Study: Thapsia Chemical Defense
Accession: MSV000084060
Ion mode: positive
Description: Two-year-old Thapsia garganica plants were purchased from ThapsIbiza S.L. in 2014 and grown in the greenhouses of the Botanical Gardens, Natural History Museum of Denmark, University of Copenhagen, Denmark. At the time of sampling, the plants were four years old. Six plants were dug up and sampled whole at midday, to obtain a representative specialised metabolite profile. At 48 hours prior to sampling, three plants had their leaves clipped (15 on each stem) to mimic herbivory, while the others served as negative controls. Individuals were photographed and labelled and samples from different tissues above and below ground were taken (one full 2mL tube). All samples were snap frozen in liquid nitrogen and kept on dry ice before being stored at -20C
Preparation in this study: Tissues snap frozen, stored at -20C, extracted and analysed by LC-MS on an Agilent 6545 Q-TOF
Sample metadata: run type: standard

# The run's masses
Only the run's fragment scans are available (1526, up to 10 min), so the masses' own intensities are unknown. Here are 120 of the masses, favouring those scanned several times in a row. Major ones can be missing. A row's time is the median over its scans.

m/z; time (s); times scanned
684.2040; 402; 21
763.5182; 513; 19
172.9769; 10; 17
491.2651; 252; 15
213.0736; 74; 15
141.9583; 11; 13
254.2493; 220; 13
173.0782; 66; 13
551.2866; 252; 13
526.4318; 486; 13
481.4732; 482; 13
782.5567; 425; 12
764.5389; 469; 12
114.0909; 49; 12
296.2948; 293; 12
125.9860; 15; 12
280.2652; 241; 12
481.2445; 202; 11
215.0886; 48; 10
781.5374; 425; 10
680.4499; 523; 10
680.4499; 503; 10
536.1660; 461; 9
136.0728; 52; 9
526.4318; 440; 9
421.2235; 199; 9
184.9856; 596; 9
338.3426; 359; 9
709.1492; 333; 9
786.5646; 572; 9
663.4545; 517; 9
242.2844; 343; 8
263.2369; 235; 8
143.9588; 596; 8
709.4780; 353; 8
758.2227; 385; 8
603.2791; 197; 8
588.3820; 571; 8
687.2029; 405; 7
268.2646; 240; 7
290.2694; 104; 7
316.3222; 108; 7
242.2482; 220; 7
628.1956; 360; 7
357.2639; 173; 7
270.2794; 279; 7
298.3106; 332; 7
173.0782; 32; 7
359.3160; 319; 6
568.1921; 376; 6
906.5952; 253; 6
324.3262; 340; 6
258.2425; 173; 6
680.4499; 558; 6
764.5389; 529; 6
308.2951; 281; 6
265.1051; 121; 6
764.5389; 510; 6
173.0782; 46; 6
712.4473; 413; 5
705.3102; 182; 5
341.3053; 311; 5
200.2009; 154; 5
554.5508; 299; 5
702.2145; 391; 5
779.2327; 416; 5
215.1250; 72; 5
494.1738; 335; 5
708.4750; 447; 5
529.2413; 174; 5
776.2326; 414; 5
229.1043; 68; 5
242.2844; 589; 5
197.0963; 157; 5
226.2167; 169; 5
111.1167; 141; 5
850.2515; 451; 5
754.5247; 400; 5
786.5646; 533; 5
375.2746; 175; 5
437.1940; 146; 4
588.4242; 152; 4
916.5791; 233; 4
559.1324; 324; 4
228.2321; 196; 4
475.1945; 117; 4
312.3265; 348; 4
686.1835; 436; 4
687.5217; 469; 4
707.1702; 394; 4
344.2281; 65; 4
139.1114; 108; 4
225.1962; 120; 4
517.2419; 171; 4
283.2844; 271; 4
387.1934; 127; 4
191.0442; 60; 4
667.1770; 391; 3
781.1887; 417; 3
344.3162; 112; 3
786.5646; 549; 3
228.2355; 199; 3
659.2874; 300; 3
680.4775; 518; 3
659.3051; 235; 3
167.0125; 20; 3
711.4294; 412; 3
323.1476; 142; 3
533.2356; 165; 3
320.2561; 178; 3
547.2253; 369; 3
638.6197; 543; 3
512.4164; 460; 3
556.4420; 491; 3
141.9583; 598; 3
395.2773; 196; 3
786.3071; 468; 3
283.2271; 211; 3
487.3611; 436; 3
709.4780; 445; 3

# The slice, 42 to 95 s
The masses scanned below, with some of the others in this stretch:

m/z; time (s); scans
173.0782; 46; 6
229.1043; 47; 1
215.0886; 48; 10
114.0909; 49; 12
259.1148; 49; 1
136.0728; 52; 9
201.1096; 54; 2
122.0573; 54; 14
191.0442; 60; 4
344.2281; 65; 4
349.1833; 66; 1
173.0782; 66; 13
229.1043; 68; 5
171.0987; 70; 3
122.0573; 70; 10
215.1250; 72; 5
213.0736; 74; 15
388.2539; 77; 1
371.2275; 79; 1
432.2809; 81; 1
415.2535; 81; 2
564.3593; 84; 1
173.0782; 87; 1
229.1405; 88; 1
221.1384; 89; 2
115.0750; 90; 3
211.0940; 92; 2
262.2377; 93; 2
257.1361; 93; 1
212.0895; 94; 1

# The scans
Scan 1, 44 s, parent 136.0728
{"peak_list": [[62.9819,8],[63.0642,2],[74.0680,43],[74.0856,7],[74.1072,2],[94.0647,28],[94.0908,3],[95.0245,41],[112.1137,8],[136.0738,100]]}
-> Ion formula C6H11NNaO+; adduct and structure open. Another ion of the same compound would help confirm this.

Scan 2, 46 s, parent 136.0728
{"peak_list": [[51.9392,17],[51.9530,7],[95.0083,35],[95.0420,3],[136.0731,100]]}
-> Ion formula C6H11NNaO+; adduct and structure open. Another ion of the same compound would help confirm this.

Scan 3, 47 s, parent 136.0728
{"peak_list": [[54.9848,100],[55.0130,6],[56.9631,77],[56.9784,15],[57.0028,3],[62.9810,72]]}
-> Ion formula C6H11NNaO+; adduct and structure open. Another ion of the same compound would help confirm this. Some main peaks are unassigned, so the spectrum may be mixed.

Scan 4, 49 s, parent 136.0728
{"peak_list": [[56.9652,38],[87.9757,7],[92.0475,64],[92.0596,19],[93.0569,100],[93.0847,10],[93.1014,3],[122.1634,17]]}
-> Ion formula C6H11NNaO+; adduct and structure open. Another ion of the same compound would help confirm this.

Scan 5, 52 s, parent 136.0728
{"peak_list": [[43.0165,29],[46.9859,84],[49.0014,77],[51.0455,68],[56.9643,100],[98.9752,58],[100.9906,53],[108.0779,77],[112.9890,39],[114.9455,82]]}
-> Ion formula C6H11NNaO+; adduct and structure open. Another ion of the same compound would help confirm this. Some main peaks are unassigned, so the spectrum may be mixed.

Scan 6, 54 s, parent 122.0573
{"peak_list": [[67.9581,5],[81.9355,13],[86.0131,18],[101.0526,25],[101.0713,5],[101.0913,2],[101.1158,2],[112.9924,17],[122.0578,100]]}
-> Ion formula probably C5H9NNaO+. Another ion of the same compound would help confirm this.

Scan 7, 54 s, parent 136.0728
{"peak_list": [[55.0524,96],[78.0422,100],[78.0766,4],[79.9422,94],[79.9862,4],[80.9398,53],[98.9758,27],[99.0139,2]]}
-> Ion formula C6H11NNaO+; adduct and structure open. Another ion of the same compound would help confirm this. Some main peaks are unassigned, so the spectrum may be mixed.

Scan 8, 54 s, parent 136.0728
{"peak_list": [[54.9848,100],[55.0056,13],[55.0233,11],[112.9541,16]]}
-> Ion formula C6H11NNaO+; adduct and structure open. Another ion of the same compound would help confirm this. Some main peaks are unassigned, so the spectrum may be mixed.

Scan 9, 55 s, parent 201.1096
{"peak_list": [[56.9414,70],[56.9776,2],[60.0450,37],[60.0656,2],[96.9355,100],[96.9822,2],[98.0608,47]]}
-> Unknown.

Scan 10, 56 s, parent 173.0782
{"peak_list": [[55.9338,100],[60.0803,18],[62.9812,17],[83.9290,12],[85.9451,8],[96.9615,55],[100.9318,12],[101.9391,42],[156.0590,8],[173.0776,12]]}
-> Reads as inorganic or metal-containing ion. Estimated probability 0.80.

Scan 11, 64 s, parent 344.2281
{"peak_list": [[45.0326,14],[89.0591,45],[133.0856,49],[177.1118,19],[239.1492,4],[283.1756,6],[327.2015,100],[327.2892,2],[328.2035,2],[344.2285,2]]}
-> [M+NH4]+ of C14H30O8: heptaethylene glycol, OCCOCCOCCOCCOCCOCCOCCO. Estimated probability 0.96. Likely class: Organooxygen compounds.
Assigned peaks: m/z 344.2285 precursor | m/z 327.2015 C14H31O8+ loss of NH3 | m/z 283.1756 C12H27O7+ (*OCCOCCOCCOCCOCCOCCO) | m/z 177.1118 C8H17O4+ (*CCOCCOCCOCCO) | m/z 133.0856 C6H13O3+ (*CCOCCOCCO) | m/z 89.0591 C4H9O2+ (*CCOCCO) | m/z 45.0326 C2H5O+
Possible structures for C14H30O8 [M+NH4]+ (probability): 0.96 heptaethylene glycol, OCCOCCOCCOCCOCCOCCOCCO | 0.04 other

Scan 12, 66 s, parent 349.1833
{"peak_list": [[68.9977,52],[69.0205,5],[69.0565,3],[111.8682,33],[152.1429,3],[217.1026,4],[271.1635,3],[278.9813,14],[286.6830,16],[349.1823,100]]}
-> Comes out with scan 11, and together they fit one molecule, C14H30O8, as [M+NH4]+ there and [M+Na]+ here. So this ion is probably C14H30NaO8+.

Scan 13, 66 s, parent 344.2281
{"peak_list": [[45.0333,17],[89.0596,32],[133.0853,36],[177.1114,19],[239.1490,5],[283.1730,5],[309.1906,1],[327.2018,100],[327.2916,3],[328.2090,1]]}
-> [M+NH4]+ of C14H30O8: heptaethylene glycol, OCCOCCOCCOCCOCCOCCOCCO. Estimated probability 0.96.
Assigned peaks: m/z 327.2018 C14H31O8+ loss of NH3 | m/z 283.1730 C12H27O7+ (*OCCOCCOCCOCCOCCOCCO) | m/z 239.1490 C10H23O6+ (*OCCOCCOCCOCCOCCO) | m/z 177.1114 C8H17O4+ (*CCOCCOCCOCCO) | m/z 133.0853 C6H13O3+ (*CCOCCOCCO) | m/z 89.0596 C4H9O2+ (*CCOCCO) | m/z 45.0333 C2H5O+
Possible structures for C14H30O8 [M+NH4]+ (probability): 0.96 heptaethylene glycol, OCCOCCOCCOCCOCCOCCOCCO | 0.04 other

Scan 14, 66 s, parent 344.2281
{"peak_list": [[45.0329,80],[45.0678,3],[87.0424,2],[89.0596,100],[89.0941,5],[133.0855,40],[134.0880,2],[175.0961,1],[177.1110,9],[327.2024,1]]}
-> [M+NH4]+ of C14H30O8: heptaethylene glycol, OCCOCCOCCOCCOCCOCCOCCO. Estimated probability 0.96.
Assigned peaks: m/z 177.1110 C8H17O4+ (*CCOCCOCCOCCO) | m/z 133.0855 C6H13O3+ (*CCOCCOCCO) | m/z 89.0596 C4H9O2+ (*CCOCCO) | m/z 45.0329 C2H5O+
Possible structures for C14H30O8 [M+NH4]+ (probability): 0.96 heptaethylene glycol, OCCOCCOCCOCCOCCOCCOCCO | 0.04 other

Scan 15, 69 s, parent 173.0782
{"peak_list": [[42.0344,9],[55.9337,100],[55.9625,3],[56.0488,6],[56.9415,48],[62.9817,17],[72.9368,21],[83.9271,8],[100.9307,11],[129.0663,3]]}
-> Reads as inorganic or metal-containing ion. Estimated probability 0.80.

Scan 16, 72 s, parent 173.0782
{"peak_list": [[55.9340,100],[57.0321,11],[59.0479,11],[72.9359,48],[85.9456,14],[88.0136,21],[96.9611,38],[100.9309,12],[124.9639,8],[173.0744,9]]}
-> Reads as inorganic or metal-containing ion. Estimated probability 0.80.

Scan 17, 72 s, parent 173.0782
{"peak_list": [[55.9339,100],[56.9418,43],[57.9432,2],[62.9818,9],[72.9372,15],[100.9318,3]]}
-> Reads as inorganic or metal-containing ion. Estimated probability 0.80.

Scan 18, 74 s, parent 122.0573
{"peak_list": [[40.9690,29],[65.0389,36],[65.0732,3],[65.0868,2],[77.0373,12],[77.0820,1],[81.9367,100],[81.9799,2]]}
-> Ion formula probably C5H9NNaO+. This scan alone may not settle the call. Some main peaks are unassigned, so the spectrum may be mixed.

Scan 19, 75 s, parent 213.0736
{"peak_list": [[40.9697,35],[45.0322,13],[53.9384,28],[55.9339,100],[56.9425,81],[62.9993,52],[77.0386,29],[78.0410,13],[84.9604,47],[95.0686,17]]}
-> By mass alone: 77.0386 C6H5+, 45.0322 C2H5O+.

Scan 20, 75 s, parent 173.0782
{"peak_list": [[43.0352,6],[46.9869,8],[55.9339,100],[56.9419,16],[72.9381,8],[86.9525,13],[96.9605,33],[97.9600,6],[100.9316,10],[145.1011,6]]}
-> Reads as inorganic or metal-containing ion. Estimated probability 0.80.

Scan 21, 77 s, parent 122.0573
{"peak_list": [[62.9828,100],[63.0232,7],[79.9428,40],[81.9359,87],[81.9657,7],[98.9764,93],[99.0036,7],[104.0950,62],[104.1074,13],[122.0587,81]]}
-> Ion formula probably C5H9NNaO+. This scan alone may not settle the call. Some main peaks are unassigned, so the spectrum may be mixed.

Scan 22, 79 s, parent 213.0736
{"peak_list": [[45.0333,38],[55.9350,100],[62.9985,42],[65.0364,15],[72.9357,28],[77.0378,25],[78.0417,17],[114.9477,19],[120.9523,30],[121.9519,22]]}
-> By mass alone: 77.0378 C6H5+, 45.0333 C2H5O+.

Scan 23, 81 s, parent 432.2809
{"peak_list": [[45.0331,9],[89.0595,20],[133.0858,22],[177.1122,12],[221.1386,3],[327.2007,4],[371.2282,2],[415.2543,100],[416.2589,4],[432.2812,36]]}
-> Likely Nonaethylene glycol, OCCOCCOCCOCCOCCOCCOCCOCCOCCO or a close isomer (C18H38O10, [M+NH4]+). Estimated probability 0.84.
Assigned peaks: m/z 432.2812 precursor | m/z 415.2543 C18H39O10+ loss of NH3 | m/z 177.1122 C8H17O4+ | m/z 133.0858 C6H13O3+ | m/z 89.0595 C4H9O2+ | m/z 45.0331 C2H5O+
Possible structures for C18H38O10 [M+NH4]+ (probability): 0.50 Nonaethylene glycol, OCCOCCOCCOCCOCCOCCOCCOCCOCCO | 0.50 other

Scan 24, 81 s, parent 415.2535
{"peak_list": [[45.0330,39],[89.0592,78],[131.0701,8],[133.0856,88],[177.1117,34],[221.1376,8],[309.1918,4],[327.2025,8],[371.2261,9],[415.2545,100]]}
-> Appears at about the same time as scan 23, and together they fit one molecule, C18H38O10, as [M+NH4]+ there and [M+H]+ here. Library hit: Nonaethylene glycol; C18H38O10; [M+H]+; OCCOCCOCCOCCOCCOCCOCCOCCOCCO. No standard was run, so an isomer is possible.
Assigned peaks: m/z 415.2545 precursor | m/z 371.2261 C16H35O9+ loss of C2H4O | m/z 327.2025 C14H31O8+ (*OCCOCCOCCOCCOCCOCCOCCO) | m/z 309.1918 C14H29O7+ (*CCOCCOCCOCCOCCOCCOCCO) | m/z 221.1376 C10H21O5+ (*CCOCCOCCOCCOCCO) | m/z 177.1117 C8H17O4+ (*CCOCCOCCOCCO) | m/z 133.0856 C6H13O3+ (*CCOCCOCCO) | m/z 131.0701 C6H11O3+ | m/z 89.0592 C4H9O2+ (*CCOCCO)

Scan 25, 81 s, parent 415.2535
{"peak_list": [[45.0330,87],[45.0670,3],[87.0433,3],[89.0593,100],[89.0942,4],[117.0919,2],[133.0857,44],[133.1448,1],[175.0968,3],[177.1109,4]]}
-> Appears at about the same time as scan 23, and together they fit one molecule, C18H38O10, as [M+NH4]+ there and [M+H]+ here. The ion is then C18H39O10+.
Assigned peaks: m/z 177.1109 C8H17O4+ | m/z 133.0857 C6H13O3+ | m/z 89.0593 C4H9O2+ | m/z 45.0330 C2H5O+

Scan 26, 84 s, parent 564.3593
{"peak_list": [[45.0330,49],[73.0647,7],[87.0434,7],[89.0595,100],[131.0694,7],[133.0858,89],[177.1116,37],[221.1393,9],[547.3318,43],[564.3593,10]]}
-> Tentative: dodecaethylene glycol (C24H50O13, [M+NH4]+), OCCOCCOCCOCCOCCOCCOCCOCCOCCOCCOCCOCCO, or a close isomer.
Assigned peaks: m/z 564.3593 precursor | m/z 547.3318 C24H51O13+ loss of NH3 | m/z 221.1393 C10H21O5+ | m/z 177.1116 C8H17O4+ | m/z 133.0858 C6H13O3+ | m/z 131.0694 C6H11O3+ | m/z 89.0595 C4H9O2+ | m/z 87.0434 C4H7O2+ | m/z 73.0647 C4H9O+

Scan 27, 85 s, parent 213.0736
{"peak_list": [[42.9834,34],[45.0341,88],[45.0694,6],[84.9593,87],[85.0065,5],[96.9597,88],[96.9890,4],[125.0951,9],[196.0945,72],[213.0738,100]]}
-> By mass alone: 45.0694 C3H9+, 45.0341 C2H5O+.

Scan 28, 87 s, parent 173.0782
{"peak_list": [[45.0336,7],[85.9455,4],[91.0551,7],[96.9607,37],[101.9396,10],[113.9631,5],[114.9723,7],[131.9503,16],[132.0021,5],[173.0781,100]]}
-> Reads as inorganic or metal-containing ion. Estimated probability 0.80.

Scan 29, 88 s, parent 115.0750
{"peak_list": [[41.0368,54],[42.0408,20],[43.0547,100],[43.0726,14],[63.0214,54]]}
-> Ion formula C6H11O2+; adduct and structure open. This scan alone may not settle the call.

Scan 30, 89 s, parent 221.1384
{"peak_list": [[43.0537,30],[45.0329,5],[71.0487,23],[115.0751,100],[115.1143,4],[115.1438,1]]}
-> Likely formula C10H20O5 ([M+H]+, ion C10H21O5+). Estimated probability 0.74.
Assigned peaks: m/z 115.0751 C6H11O2+ loss of C4H10O3 | m/z 71.0487 C4H7O+ loss of C6H14O4 | m/z 45.0329 C2H5O+ loss of C8H16O4 | m/z 43.0537 C3H7+ loss of C7H14O5
Possible structures for C10H20O5 [M+H]+ (probability): 0.12 2-[2-(2-hydroxyethoxy)ethoxy]ethyl 2-methylpropanoate, CC(C)C(=O)OCCOCCOCCO (in silico) | 0.11 2-[2-(2-hydroxyethoxy)ethoxy]ethyl butanoate, CCCC(=O)OCCOCCOCCO | 0.77 other

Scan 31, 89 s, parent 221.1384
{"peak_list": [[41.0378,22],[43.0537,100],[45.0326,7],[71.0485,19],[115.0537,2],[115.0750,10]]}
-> Ion formula probably C10H21O5+. This scan alone may not settle the call. Estimated probability 0.72.
Assigned peaks: m/z 115.0750 C6H11O2+ loss of C4H10O3 | m/z 71.0485 C4H7O+ loss of C6H14O4 | m/z 45.0326 C2H5O+ loss of C8H16O4 | m/z 43.0537 C3H7+ loss of C7H14O5 | m/z 41.0378 C3H5+ loss of C7H16O5
Possible structures for C10H20O5 [M+H]+ (probability): 0.08 2-[2-(2-hydroxyethoxy)ethoxy]ethyl 2-methylpropanoate, CC(C)C(=O)OCCOCCOCCO (in silico) | 0.07 2-[2-(2-hydroxyethoxy)ethoxy]ethyl butanoate, CCCC(=O)OCCOCCOCCO | 0.85 other

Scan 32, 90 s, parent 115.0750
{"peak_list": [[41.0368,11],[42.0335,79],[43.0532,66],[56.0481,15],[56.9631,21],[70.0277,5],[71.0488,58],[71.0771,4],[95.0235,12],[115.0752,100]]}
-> Ion formula C6H11O2+; adduct and structure open. This scan alone may not settle the call.

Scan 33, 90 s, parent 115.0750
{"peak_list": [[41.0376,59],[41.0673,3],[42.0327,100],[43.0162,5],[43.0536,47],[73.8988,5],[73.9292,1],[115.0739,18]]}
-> Likely formula C6H10O2 ([M+H]+, ion C6H11O2+). Estimated probability 0.74.
Assigned peaks: m/z 115.0739 precursor | m/z 43.0536 C3H7+ loss of C3H4O2 | m/z 41.0376 C3H5+ loss of C3H6O2

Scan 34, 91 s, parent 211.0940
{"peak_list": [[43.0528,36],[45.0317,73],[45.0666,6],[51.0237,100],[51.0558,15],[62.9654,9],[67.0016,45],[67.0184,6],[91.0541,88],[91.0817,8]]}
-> Ion formula probably C9H16NaO4+. This scan alone may not settle the call. Estimated probability 0.72.
Assigned peaks: m/z 91.0541 C7H7+ | m/z 67.0184 C4H3O+ | m/z 51.0237 C4H3+

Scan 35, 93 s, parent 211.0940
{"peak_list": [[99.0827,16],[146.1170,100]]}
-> Ion formula probably C9H16NaO4+. This scan alone may not settle the call. Some main peaks are unassigned, so the spectrum may be mixed.

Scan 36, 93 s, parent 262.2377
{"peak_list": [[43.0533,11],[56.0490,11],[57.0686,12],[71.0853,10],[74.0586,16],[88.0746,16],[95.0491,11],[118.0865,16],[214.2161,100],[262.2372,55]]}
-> Tentatively N,N-bis(2-hydroxyethyl)decan-1-amine oxide, CCCCCCCCCC[N+]([O-])(CCO)CCO or a related isomer (C14H31NO3, [M+H]+). Estimated probability 0.61.
Assigned peaks: m/z 262.2372 precursor | m/z 214.2161 C13H28NO+ loss of CH4O2 | m/z 118.0865 C5H12NO2+ loss of C9H20O | m/z 95.0491 C6H7O+ | m/z 88.0746 C4H10NO+ loss of C10H22O2 | m/z 74.0586 C3H8NO+ loss of C11H24O2 | m/z 71.0853 C5H11+ loss of C9H21NO3 | m/z 57.0686 C4H9+ | m/z 56.0490 C3H6N+ | m/z 43.0533 C3H7+

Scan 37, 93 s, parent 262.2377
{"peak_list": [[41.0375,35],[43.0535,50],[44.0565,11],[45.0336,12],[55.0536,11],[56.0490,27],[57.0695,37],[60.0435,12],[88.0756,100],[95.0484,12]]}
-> Likely formula C14H31NO3 ([M+H]+, ion C14H32NO3+). Estimated probability 0.83.
Assigned peaks: m/z 95.0484 C6H7O+ | m/z 88.0756 C4H10NO+ loss of C10H22O2 | m/z 60.0435 C2H6NO+ | m/z 57.0695 C4H9+ | m/z 56.0490 C3H6N+ | m/z 55.0536 C4H7+ | m/z 45.0336 C2H5O+ | m/z 43.0535 C3H7+ | m/z 41.0375 C3H5+

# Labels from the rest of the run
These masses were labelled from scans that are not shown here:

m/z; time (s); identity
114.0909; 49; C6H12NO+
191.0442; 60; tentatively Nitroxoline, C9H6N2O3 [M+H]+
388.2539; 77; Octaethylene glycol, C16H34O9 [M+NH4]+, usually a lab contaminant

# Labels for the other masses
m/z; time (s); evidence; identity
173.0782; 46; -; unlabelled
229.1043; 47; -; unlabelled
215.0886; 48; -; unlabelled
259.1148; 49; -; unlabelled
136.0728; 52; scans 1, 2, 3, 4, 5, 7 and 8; probably C6H11NNaO+
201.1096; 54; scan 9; unlabelled
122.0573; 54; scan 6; tentatively C5H9NNaO+
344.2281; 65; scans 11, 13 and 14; heptaethylene glycol, C14H30O8 [M+NH4]+, usually a lab contaminant
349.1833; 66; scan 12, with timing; probably [M+Na]+ of the molecule that gives 344.2281 (heptaethylene glycol), usually a lab contaminant
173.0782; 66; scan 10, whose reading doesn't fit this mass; unlabelled
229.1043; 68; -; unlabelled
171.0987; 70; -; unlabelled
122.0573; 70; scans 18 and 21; tentatively C5H9NNaO+ (the spectrum may be mixed)
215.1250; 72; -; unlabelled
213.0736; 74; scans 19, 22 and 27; unlabelled
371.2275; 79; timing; probably [M+H]+ of the molecule that gives 388.2539 (Octaethylene glycol), usually a lab contaminant
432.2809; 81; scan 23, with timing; probably [M+NH4]+ of the molecule that gives 415.2535 (putatively Nonaethylene glycol), usually a lab contaminant
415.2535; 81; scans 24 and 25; putatively Nonaethylene glycol, C18H38O10 [M+H]+, usually a lab contaminant
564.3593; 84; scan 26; tentatively dodecaethylene glycol or an isomer, C24H50O13 [M+NH4]+, usually a lab contaminant
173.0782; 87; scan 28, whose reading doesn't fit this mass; unlabelled
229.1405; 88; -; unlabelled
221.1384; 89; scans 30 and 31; probably C10H20O5 [M+H]+
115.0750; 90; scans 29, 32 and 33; probably C6H10O2 [M+H]+
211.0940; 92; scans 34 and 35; tentatively C9H16NaO4+
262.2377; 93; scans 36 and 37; tentatively N,N-bis(2-hydroxyethyl)decan-1-amine oxide or an isomer, C14H31NO3 [M+H]+, usually a lab contaminant
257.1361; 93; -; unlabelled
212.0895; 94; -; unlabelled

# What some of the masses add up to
- At 65 s, 2 masses probably come from one molecule, heptaethylene glycol (C14H30O8), usually a lab contaminant: 344.2281 [M+NH4]+ and 349.1833 [M+Na]+.
- At 77 s, 2 masses probably come from one molecule, Octaethylene glycol (C16H34O9), usually a lab contaminant: 388.2539 [M+NH4]+ and 371.2275 [M+H]+.
- At 81 s, 2 masses probably come from one molecule, putatively Nonaethylene glycol (C18H38O10), usually a lab contaminant: 415.2535 [M+H]+ and 432.2809 [M+NH4]+.